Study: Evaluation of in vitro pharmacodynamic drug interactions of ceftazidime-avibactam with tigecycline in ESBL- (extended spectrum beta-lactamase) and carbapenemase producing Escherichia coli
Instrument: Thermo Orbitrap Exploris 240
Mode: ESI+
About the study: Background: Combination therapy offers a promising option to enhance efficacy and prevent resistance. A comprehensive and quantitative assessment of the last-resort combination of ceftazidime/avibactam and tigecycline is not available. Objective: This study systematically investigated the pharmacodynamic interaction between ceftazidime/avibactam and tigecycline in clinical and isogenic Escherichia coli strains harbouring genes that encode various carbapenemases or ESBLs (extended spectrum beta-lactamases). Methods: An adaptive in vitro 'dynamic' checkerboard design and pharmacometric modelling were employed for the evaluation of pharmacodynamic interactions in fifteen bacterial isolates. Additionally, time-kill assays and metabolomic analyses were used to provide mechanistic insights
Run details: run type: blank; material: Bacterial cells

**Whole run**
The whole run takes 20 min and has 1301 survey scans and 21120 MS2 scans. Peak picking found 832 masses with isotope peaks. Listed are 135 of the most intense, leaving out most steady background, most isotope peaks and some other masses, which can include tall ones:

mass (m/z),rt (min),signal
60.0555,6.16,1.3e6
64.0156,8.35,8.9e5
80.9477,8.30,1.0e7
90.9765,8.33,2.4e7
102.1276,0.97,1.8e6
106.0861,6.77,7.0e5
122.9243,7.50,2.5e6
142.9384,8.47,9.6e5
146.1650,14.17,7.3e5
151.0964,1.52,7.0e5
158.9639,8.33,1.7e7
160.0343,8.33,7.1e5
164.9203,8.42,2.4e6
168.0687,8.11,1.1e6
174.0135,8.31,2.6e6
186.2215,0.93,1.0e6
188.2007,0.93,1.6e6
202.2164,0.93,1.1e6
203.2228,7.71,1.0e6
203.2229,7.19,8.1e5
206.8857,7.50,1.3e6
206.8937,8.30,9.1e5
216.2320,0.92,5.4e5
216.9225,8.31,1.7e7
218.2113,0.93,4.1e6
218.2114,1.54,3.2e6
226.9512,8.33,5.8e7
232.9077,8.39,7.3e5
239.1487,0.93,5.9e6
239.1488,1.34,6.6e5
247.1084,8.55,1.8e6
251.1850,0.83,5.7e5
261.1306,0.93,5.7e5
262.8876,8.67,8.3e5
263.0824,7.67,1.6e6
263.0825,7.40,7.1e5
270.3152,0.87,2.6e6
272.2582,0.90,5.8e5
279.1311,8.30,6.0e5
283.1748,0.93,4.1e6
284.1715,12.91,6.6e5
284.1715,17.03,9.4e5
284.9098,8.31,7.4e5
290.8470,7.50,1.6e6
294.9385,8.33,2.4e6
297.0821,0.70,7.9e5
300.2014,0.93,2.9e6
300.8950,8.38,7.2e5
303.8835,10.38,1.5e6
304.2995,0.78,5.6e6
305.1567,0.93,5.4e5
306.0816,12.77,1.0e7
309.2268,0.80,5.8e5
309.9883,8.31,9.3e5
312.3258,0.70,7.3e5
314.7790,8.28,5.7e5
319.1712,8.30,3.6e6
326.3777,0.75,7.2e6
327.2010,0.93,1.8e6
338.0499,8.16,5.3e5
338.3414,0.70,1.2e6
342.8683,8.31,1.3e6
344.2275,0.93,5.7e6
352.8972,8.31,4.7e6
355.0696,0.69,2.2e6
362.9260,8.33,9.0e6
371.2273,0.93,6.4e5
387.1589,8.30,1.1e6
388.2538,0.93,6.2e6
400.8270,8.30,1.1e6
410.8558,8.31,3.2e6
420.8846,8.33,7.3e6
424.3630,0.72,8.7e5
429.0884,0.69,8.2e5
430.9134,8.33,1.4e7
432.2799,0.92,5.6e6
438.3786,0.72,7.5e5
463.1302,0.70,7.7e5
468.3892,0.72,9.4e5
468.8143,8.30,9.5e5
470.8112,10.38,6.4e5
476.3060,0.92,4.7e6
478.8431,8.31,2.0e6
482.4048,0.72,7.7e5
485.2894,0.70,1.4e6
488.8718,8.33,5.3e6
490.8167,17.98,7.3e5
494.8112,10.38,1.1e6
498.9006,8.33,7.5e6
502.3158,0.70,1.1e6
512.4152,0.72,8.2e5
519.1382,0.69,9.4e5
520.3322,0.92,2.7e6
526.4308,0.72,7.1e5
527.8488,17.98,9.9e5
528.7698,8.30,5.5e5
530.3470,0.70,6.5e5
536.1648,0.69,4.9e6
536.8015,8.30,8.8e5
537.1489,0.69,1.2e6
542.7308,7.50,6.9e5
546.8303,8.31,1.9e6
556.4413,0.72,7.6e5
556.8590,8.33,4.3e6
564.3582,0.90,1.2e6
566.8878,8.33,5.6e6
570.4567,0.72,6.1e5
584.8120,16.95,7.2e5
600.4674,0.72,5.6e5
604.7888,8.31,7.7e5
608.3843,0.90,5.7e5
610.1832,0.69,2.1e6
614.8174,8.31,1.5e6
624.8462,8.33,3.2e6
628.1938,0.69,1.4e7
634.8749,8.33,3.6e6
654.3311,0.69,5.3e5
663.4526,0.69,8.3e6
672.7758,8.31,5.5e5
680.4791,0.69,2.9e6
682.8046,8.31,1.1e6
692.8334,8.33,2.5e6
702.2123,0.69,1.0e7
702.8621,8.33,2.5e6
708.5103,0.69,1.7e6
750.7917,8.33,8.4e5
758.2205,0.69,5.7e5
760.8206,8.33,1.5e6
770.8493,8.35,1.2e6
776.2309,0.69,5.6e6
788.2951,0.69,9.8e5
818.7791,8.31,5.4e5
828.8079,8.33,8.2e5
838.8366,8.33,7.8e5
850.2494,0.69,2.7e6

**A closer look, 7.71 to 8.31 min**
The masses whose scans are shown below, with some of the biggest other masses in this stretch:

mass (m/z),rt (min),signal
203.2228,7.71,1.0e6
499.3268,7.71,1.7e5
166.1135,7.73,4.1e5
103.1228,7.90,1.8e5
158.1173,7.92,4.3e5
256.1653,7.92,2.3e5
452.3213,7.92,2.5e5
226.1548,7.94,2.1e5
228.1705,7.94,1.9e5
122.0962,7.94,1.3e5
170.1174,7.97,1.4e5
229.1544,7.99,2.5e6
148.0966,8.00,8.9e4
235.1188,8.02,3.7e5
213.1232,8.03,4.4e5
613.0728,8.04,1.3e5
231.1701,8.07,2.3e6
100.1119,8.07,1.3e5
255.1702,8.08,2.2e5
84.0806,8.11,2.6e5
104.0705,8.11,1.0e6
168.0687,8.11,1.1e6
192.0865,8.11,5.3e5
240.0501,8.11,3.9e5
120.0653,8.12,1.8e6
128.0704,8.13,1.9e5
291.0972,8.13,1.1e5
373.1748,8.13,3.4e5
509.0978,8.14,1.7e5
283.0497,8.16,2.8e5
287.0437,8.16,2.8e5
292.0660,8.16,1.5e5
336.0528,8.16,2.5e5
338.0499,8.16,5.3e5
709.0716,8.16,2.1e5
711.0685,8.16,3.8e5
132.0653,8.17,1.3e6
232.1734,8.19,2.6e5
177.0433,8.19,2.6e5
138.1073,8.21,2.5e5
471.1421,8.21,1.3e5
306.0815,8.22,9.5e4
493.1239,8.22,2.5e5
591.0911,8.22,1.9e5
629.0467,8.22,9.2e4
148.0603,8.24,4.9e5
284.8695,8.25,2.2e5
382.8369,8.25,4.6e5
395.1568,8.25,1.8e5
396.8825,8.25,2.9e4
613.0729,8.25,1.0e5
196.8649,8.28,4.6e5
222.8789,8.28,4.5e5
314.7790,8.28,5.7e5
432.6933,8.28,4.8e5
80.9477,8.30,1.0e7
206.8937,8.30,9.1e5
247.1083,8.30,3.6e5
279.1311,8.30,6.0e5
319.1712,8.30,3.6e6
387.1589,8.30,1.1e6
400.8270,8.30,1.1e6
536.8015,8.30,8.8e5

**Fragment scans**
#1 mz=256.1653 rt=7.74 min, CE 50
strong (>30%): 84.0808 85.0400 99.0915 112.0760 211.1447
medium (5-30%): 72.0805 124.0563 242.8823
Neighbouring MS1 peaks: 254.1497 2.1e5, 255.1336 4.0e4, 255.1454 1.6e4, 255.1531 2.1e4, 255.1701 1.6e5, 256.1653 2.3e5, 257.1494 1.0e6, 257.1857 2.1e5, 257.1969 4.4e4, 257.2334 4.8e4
The ion is C12H22N3O3+. Estimated probability 0.99. Class: Carboxylic acids and derivatives.
Fragment ions: 211.1447 C11H19N2O2+ | 112.0760 C6H10NO+ | 99.0915 C5H11N2+ | 85.0400 C3H5N2O+ | 84.0808 C5H10N+ | 72.0805 C4H10N+

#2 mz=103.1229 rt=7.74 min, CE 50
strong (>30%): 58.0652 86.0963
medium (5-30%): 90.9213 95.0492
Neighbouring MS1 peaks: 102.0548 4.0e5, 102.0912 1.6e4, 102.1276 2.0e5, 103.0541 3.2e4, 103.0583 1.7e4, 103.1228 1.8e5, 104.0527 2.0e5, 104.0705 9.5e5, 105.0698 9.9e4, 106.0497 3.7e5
C5H15N2+; most likely C5H14N2 as [M+H]+. No structure assigned. Estimated probability 0.97. Class: Organonitrogen compounds.
Fragment ions: 86.0963 C5H12N+ | 58.0652 C3H8N+
Ranked candidates for C5H14N2 [M+H]+: 0.25 Dimethylaminopropylamine, CN(C)CCCN | 0.07 Cadaverine, NCCCCCN | 0.03 N'-ethylpropane-1,3-diamine, CCNCCCN | 0.65 not listed

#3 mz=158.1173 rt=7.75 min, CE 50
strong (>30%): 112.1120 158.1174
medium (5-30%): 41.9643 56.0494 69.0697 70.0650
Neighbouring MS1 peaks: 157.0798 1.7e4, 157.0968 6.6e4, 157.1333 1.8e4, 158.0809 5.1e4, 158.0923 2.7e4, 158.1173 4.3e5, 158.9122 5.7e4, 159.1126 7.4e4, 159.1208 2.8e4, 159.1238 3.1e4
C8H16NO2+; most likely C8H15NO2 as [M+H]+. No structure assigned. Estimated probability 0.83. Class: Carboxylic acids and derivatives.
Fragment ions: 158.1174 C8H16NO2+ (precursor) | 112.1120 C7H14N+ | 70.0650 C4H8N+ | 69.0697 C5H9+ | 56.0494 C3H6N+

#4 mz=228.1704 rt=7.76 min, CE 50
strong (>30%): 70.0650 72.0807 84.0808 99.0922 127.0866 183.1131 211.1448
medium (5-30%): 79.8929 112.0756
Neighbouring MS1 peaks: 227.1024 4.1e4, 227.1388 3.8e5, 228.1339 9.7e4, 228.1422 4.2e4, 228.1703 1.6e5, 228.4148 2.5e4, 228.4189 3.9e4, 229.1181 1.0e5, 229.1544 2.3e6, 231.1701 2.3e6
The ion is C11H22N3O2+. Estimated probability 0.97.
Fragment ions: 211.1448 C11H19N2O2+ | 183.1131 C9H15N2O2+ | 127.0866 C6H11N2O+ | 112.0756 C6H10NO+ | 99.0922 C5H11N2+ | 84.0808 C5H10N+ | 72.0807 C4H10N+ | 70.0650 C4H8N+

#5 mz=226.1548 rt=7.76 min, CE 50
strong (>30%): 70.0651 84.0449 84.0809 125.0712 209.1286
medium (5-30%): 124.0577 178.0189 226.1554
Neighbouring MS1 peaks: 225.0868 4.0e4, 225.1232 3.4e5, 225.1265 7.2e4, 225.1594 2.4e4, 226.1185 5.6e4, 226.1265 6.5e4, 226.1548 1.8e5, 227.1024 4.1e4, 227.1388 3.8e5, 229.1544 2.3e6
The ion is C11H20N3O2+. Estimated probability 0.99.
Fragment ions: 226.1554 C11H20N3O2+ (precursor) | 209.1286 C11H17N2O2+ | 125.0712 C6H9N2O+ | 84.0809 C5H10N+ | 84.0449 C4H6NO+ | 70.0651 C4H8N+

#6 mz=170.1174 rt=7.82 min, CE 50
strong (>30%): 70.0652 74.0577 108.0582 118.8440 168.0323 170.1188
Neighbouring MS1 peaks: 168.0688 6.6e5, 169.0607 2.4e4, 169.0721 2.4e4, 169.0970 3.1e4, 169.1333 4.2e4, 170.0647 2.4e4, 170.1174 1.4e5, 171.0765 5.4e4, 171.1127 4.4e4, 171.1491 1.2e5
The ion is C9H16NO2+.

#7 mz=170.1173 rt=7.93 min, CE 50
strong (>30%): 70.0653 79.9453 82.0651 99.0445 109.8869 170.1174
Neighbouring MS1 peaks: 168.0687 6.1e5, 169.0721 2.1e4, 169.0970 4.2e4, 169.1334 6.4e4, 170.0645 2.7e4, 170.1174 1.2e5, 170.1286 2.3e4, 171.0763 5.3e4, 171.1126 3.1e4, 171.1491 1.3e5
C9H16NO2+; most likely C9H15NO2 as [M+H]+. No structure assigned. Estimated probability 0.77.
Fragment ions: 170.1174 C9H16NO2+ (precursor) | 99.0445 C5H7O2+ | 82.0651 C5H8N+ | 70.0653 C4H8N+

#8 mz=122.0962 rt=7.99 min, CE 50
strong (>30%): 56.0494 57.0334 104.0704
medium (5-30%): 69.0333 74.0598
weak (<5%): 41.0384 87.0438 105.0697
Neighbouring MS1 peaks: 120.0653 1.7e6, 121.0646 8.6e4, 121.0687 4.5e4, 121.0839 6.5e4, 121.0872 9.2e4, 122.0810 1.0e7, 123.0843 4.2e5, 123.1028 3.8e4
The ion is C8H12N+. The spectrum may be mixed.

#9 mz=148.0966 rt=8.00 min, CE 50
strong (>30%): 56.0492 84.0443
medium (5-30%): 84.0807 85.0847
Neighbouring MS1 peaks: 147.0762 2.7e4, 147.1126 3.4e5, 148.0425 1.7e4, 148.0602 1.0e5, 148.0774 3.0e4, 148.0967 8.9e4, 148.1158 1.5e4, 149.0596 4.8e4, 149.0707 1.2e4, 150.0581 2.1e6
The ion is C6H14NO3+. Estimated probability 1.00.
Fragment ions: 84.0807 C5H10N+ | 84.0443 C4H6NO+ | 56.0492 C3H6N+

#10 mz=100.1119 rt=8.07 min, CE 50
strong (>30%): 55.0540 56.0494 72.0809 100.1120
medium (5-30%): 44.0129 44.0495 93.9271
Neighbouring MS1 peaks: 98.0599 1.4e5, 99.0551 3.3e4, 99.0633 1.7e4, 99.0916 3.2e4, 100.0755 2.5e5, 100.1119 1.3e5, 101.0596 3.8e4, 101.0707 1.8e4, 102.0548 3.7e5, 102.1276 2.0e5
C6H14N+; most likely C6H13N as [M+H]+. No structure assigned. Estimated probability 0.88. The spectrum may be mixed.
Fragment ions: 100.1120 C6H14N+ (precursor) | 72.0809 C4H10N+ | 56.0494 C3H6N+ | 55.0540 C4H7+ | 44.0495 C2H6N+
Ranked candidates for C6H13N [M+H]+: 0.05 Cyclohexylamine, NC1CCCCC1 | 0.05 4-Methylpiperidine, CC1CCNCC1 | 0.04 Hexamethyleneimine, C1CCCNCC1 | 0.86 not listed

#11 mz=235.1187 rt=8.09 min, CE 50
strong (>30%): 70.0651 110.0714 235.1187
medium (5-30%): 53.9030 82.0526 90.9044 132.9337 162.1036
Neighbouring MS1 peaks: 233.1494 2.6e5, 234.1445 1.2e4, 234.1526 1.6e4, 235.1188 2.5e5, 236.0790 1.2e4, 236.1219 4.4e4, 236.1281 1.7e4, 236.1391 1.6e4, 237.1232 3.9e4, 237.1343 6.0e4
The ion is C11H15N4O2+. Estimated probability 1.00. Class: Carboxylic acids and derivatives.
Fragment ions: 235.1187 C11H15N4O2+ (precursor) | 110.0714 C5H8N3+ | 70.0651 C4H8N+

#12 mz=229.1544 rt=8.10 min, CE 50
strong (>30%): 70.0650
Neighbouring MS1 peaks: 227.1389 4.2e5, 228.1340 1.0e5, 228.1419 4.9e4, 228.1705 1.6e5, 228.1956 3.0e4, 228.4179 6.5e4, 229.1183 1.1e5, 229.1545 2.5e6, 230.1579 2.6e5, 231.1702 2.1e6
The ion is C11H21N2O3+. Estimated probability 0.93.
Fragment ions: 70.0650 C4H8N+

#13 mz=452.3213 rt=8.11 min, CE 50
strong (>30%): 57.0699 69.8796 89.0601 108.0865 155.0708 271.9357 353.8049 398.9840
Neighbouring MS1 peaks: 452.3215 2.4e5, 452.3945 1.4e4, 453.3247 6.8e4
Tentatively Bis[2-(2-butoxyethoxy)ethyl] hexandioate, CCCCOCCOCCOC(=O)CCCCC(=O)OCCOCCOCCCC or a related isomer (C22H42O8, [M+NH4]+). Estimated probability 0.52.
Fragment ions: 155.0708 C8H11O3+ | 89.0601 C4H9O2+ | 57.0699 C4H9+
Ranked candidates for C22H42O8 [M+NH4]+: 0.23 Bis[2-(2-butoxyethoxy)ethyl] hexandioate, CCCCOCCOCCOC(=O)CCCCC(=O)OCCOCCOCCCC | 0.07 CCCCCCCCCCCC(=O)OCC(O)C1OCC(OCCO)C1OCCO | 0.70 not listed

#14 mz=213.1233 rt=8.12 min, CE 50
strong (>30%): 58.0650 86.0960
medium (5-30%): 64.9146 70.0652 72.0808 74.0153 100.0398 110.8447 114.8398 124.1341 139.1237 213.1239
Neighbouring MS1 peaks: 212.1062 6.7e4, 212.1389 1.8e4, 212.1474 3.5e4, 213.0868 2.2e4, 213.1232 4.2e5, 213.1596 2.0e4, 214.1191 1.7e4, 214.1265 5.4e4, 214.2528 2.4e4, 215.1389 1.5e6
The ion is C10H17N2O3+. Estimated probability 0.99.
Fragment ions: 213.1239 C10H17N2O3+ (precursor) | 139.1237 C8H15N2+ | 100.0398 C4H6NO2+ | 86.0960 C5H12N+ | 72.0808 C4H10N+ | 70.0652 C4H8N+ | 58.0650 C3H8N+

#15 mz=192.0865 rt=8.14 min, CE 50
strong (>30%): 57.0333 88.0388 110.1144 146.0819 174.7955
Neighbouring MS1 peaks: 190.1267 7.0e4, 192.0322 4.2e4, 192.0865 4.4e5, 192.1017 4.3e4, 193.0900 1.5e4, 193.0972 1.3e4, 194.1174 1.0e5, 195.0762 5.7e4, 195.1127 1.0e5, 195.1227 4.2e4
The ion is C7H14NO5+. Estimated probability 0.96.
Fragment ions: 146.0819 C6H12NO3+ | 88.0388 C3H6NO2+ | 57.0333 C3H5O+

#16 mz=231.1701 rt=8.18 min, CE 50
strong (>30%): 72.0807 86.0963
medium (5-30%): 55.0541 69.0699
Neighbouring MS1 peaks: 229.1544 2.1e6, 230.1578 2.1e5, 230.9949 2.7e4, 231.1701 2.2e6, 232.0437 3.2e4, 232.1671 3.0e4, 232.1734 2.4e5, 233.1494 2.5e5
Tentatively ValylIsoleucine, CCC(C)C(NC(=O)C(N)C(C)C)C(=O)O or a related isomer (C11H22N2O3, [M+H]+). Estimated probability 0.55.
Fragment ions: 86.0963 C5H12N+ | 72.0807 C4H10N+ | 69.0699 C5H9+ | 55.0541 C4H7+

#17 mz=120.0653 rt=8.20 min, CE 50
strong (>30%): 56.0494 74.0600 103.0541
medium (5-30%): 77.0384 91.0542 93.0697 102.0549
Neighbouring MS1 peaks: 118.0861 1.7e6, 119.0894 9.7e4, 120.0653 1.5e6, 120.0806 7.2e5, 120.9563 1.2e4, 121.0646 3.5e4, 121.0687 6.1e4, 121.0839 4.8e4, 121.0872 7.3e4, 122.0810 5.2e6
The ion is C4H10NO3+.

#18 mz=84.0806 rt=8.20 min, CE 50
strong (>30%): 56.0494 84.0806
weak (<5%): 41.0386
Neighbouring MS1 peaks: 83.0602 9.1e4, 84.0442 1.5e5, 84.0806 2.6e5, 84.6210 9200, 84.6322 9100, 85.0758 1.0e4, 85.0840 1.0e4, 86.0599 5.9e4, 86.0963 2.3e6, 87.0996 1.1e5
C5H10N+; most likely C5H9N as [M+H]+. No structure assigned. Estimated probability 0.88.
Fragment ions: 84.0806 C5H10N+ (precursor) | 56.0494 C3H6N+ | 41.0386 C3H5+
Ranked candidates: 0.09 Pentanenitrile, CCCCC#N as [M+H]+ | 0.03 Prolinol, OCC1CCCN1 as [M+H-H2O]+ | 0.88 not listed

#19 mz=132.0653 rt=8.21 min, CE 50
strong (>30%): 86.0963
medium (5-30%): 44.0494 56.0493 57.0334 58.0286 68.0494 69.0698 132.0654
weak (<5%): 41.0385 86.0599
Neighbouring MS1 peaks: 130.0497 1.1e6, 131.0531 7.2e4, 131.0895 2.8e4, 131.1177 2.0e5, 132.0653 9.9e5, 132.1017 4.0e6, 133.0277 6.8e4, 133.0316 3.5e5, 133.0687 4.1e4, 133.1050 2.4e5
The ion is C5H10NO3+. Much of the strong signal is not assigned to this ion. The spectrum may be mixed.

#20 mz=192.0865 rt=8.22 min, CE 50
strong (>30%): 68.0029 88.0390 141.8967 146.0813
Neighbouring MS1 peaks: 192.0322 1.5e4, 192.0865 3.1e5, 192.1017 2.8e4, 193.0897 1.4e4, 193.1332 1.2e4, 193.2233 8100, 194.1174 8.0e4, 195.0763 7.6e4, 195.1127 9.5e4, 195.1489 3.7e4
C7H14NO5+; most likely C7H13NO5 as [M+H]+. No structure assigned. Estimated probability 0.78.
Fragment ions: 146.0813 C6H12NO3+ | 88.0390 C3H6NO2+

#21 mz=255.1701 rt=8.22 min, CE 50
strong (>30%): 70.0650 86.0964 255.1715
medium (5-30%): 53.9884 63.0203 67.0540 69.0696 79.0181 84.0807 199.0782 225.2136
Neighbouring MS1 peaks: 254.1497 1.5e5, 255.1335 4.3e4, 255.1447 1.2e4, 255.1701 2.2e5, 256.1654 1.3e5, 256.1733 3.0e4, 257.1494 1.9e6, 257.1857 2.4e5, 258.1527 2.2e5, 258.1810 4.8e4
The ion is C13H23N2O3+. Estimated probability 0.98.
Fragment ions: 255.1715 C13H23N2O3+ (precursor) | 86.0964 C5H12N+ | 84.0807 C5H10N+ | 79.0181 C5H3O+ | 70.0650 C4H8N+ | 69.0696 C5H9+ | 67.0540 C5H7+

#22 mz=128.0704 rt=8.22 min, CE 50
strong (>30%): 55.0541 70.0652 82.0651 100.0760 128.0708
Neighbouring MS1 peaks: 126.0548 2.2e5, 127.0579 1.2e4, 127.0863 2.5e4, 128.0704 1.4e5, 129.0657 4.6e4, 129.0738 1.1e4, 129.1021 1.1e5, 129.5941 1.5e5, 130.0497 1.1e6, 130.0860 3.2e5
C6H10NO2+; most likely C6H9NO2 as [M+H]+. No structure assigned. Estimated probability 0.82.
Fragment ions: 128.0708 C6H10NO2+ (precursor) | 100.0760 C5H10NO+ | 82.0651 C5H8N+ | 70.0652 C4H8N+ | 55.0541 C4H7+

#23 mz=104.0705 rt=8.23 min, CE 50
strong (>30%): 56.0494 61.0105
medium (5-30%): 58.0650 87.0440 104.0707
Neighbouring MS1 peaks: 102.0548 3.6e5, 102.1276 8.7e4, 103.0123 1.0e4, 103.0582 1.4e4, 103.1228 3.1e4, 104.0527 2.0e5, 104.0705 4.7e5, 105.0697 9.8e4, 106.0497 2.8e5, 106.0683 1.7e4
C4H10NO2+; most likely C4H9NO2 as [M+H]+. No structure assigned. Estimated probability 0.86.
Fragment ions: 104.0707 C4H10NO2+ (precursor) | 87.0440 C4H7O2+ | 58.0650 C3H8N+ | 56.0494 C3H6N+
Ranked candidates for C4H9NO2 [M+H]+: 0.11 (3-aminooxetan-3-yl)methanol, NC1(CO)COC1 | 0.89 not listed

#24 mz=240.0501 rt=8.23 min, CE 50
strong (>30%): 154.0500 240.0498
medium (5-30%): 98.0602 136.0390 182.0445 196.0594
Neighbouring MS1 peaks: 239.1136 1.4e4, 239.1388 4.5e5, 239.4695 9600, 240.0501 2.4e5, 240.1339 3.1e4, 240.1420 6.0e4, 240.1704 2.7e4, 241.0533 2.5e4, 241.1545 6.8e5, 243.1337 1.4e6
The ion is C10H10NO6+. Estimated probability 0.95.
Fragment ions: 240.0498 C10H10NO6+ (precursor) | 196.0594 C9H10NO4+ | 182.0445 C8H8NO4+ | 154.0500 C7H8NO3+ | 136.0390 C7H6NO2+

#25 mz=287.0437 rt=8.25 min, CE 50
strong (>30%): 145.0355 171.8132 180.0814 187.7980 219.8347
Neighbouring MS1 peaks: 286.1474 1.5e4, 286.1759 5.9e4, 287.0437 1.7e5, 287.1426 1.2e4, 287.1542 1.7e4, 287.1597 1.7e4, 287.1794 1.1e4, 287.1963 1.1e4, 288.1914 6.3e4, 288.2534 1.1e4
Reads as inorganic or metal-containing ion. Estimated probability 0.65.

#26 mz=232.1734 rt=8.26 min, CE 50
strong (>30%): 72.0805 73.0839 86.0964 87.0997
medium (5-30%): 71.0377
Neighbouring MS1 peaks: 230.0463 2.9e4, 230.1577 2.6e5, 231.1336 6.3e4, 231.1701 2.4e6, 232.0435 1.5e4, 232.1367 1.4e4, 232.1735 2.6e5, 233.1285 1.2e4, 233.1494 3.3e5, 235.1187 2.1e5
Tentatively ValylIsoleucine, CCC(C)C(NC(=O)C(N)C(C)C)C(=O)O or a related isomer (C11H22N2O3, [M+H]+). Estimated probability 0.51. Class: Carboxylic acids and derivatives. What was isolated is the M+1 isotope of that ion.

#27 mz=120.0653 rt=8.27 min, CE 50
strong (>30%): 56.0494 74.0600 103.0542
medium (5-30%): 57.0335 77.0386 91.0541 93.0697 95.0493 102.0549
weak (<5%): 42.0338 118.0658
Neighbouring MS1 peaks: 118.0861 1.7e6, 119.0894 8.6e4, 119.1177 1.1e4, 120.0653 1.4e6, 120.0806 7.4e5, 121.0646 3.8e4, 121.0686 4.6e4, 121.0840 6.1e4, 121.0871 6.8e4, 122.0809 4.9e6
The ion is C4H10NO3+.

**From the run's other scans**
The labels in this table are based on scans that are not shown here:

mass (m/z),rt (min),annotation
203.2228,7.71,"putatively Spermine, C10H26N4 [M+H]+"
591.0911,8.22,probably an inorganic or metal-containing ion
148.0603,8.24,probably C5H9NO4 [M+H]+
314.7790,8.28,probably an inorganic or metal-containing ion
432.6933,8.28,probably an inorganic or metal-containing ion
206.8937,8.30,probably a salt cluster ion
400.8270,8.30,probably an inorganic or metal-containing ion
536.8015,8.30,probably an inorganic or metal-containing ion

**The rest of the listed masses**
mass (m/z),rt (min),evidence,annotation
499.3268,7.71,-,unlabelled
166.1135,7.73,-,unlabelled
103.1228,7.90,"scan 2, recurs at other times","probably C5H14N2 [M+H]+ (perhaps background, or a peak's tail)"
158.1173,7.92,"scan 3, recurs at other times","probably C8H15NO2 [M+H]+ (perhaps background, or a peak's tail)"
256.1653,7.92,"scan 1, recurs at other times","C12H22N3O3+ (perhaps background, or a peak's tail)"
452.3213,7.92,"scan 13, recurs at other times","tentatively Bis[2-(2-butoxyethoxy)ethyl] hexandioate or an isomer, C22H42O8 [M+NH4]+, usually a lab contaminant (perhaps background, or a peak's tail)"
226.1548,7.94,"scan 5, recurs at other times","C11H20N3O2+ (perhaps background, or a peak's tail)"
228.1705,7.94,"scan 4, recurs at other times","C11H22N3O2+ (perhaps background, or a peak's tail)"
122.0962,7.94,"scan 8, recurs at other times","probably C8H12N+ (the spectrum may be mixed) (perhaps background, or a peak's tail)"
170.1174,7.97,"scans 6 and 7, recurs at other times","probably C9H15NO2 [M+H]+ (perhaps background, or a peak's tail)"
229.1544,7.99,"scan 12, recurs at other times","C11H21N2O3+ (perhaps background, or a peak's tail)"
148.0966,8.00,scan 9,C6H14NO3+
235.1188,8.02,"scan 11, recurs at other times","C11H15N4O2+ (perhaps background, or a peak's tail)"
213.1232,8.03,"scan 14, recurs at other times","C10H17N2O3+ (perhaps background, or a peak's tail)"
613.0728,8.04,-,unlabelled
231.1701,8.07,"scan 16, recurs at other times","tentatively ValylIsoleucine or an isomer, C11H22N2O3 [M+H]+ (perhaps background, or a peak's tail)"
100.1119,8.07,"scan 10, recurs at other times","probably C6H13N [M+H]+ (the spectrum may be mixed) (perhaps background, or a peak's tail)"
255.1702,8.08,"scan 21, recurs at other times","C13H23N2O3+ (perhaps background, or a peak's tail)"
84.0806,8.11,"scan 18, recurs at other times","probably C5H9N [M+H]+ (perhaps background, or a peak's tail)"
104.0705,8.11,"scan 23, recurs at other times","probably C4H9NO2 [M+H]+ (perhaps background, or a peak's tail)"
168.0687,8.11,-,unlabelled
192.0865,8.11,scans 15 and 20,probably C7H13NO5 [M+H]+
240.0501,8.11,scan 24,C10H10NO6+
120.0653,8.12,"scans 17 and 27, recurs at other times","probably C4H10NO3+ (perhaps background, or a peak's tail)"
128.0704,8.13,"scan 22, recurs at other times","probably C6H9NO2 [M+H]+ (perhaps background, or a peak's tail)"
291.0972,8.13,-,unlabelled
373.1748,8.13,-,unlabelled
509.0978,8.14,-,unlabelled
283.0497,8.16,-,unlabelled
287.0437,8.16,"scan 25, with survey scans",probably an isotope peak of 285.0467
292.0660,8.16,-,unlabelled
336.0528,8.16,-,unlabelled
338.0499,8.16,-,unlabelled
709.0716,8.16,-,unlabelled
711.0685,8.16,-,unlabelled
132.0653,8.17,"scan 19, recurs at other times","probably C5H10NO3+ (the spectrum may be mixed) (perhaps background, or a peak's tail)"
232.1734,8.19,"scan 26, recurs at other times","perhaps an isotope peak of C11H23N2O3+ (perhaps background, or a peak's tail)"
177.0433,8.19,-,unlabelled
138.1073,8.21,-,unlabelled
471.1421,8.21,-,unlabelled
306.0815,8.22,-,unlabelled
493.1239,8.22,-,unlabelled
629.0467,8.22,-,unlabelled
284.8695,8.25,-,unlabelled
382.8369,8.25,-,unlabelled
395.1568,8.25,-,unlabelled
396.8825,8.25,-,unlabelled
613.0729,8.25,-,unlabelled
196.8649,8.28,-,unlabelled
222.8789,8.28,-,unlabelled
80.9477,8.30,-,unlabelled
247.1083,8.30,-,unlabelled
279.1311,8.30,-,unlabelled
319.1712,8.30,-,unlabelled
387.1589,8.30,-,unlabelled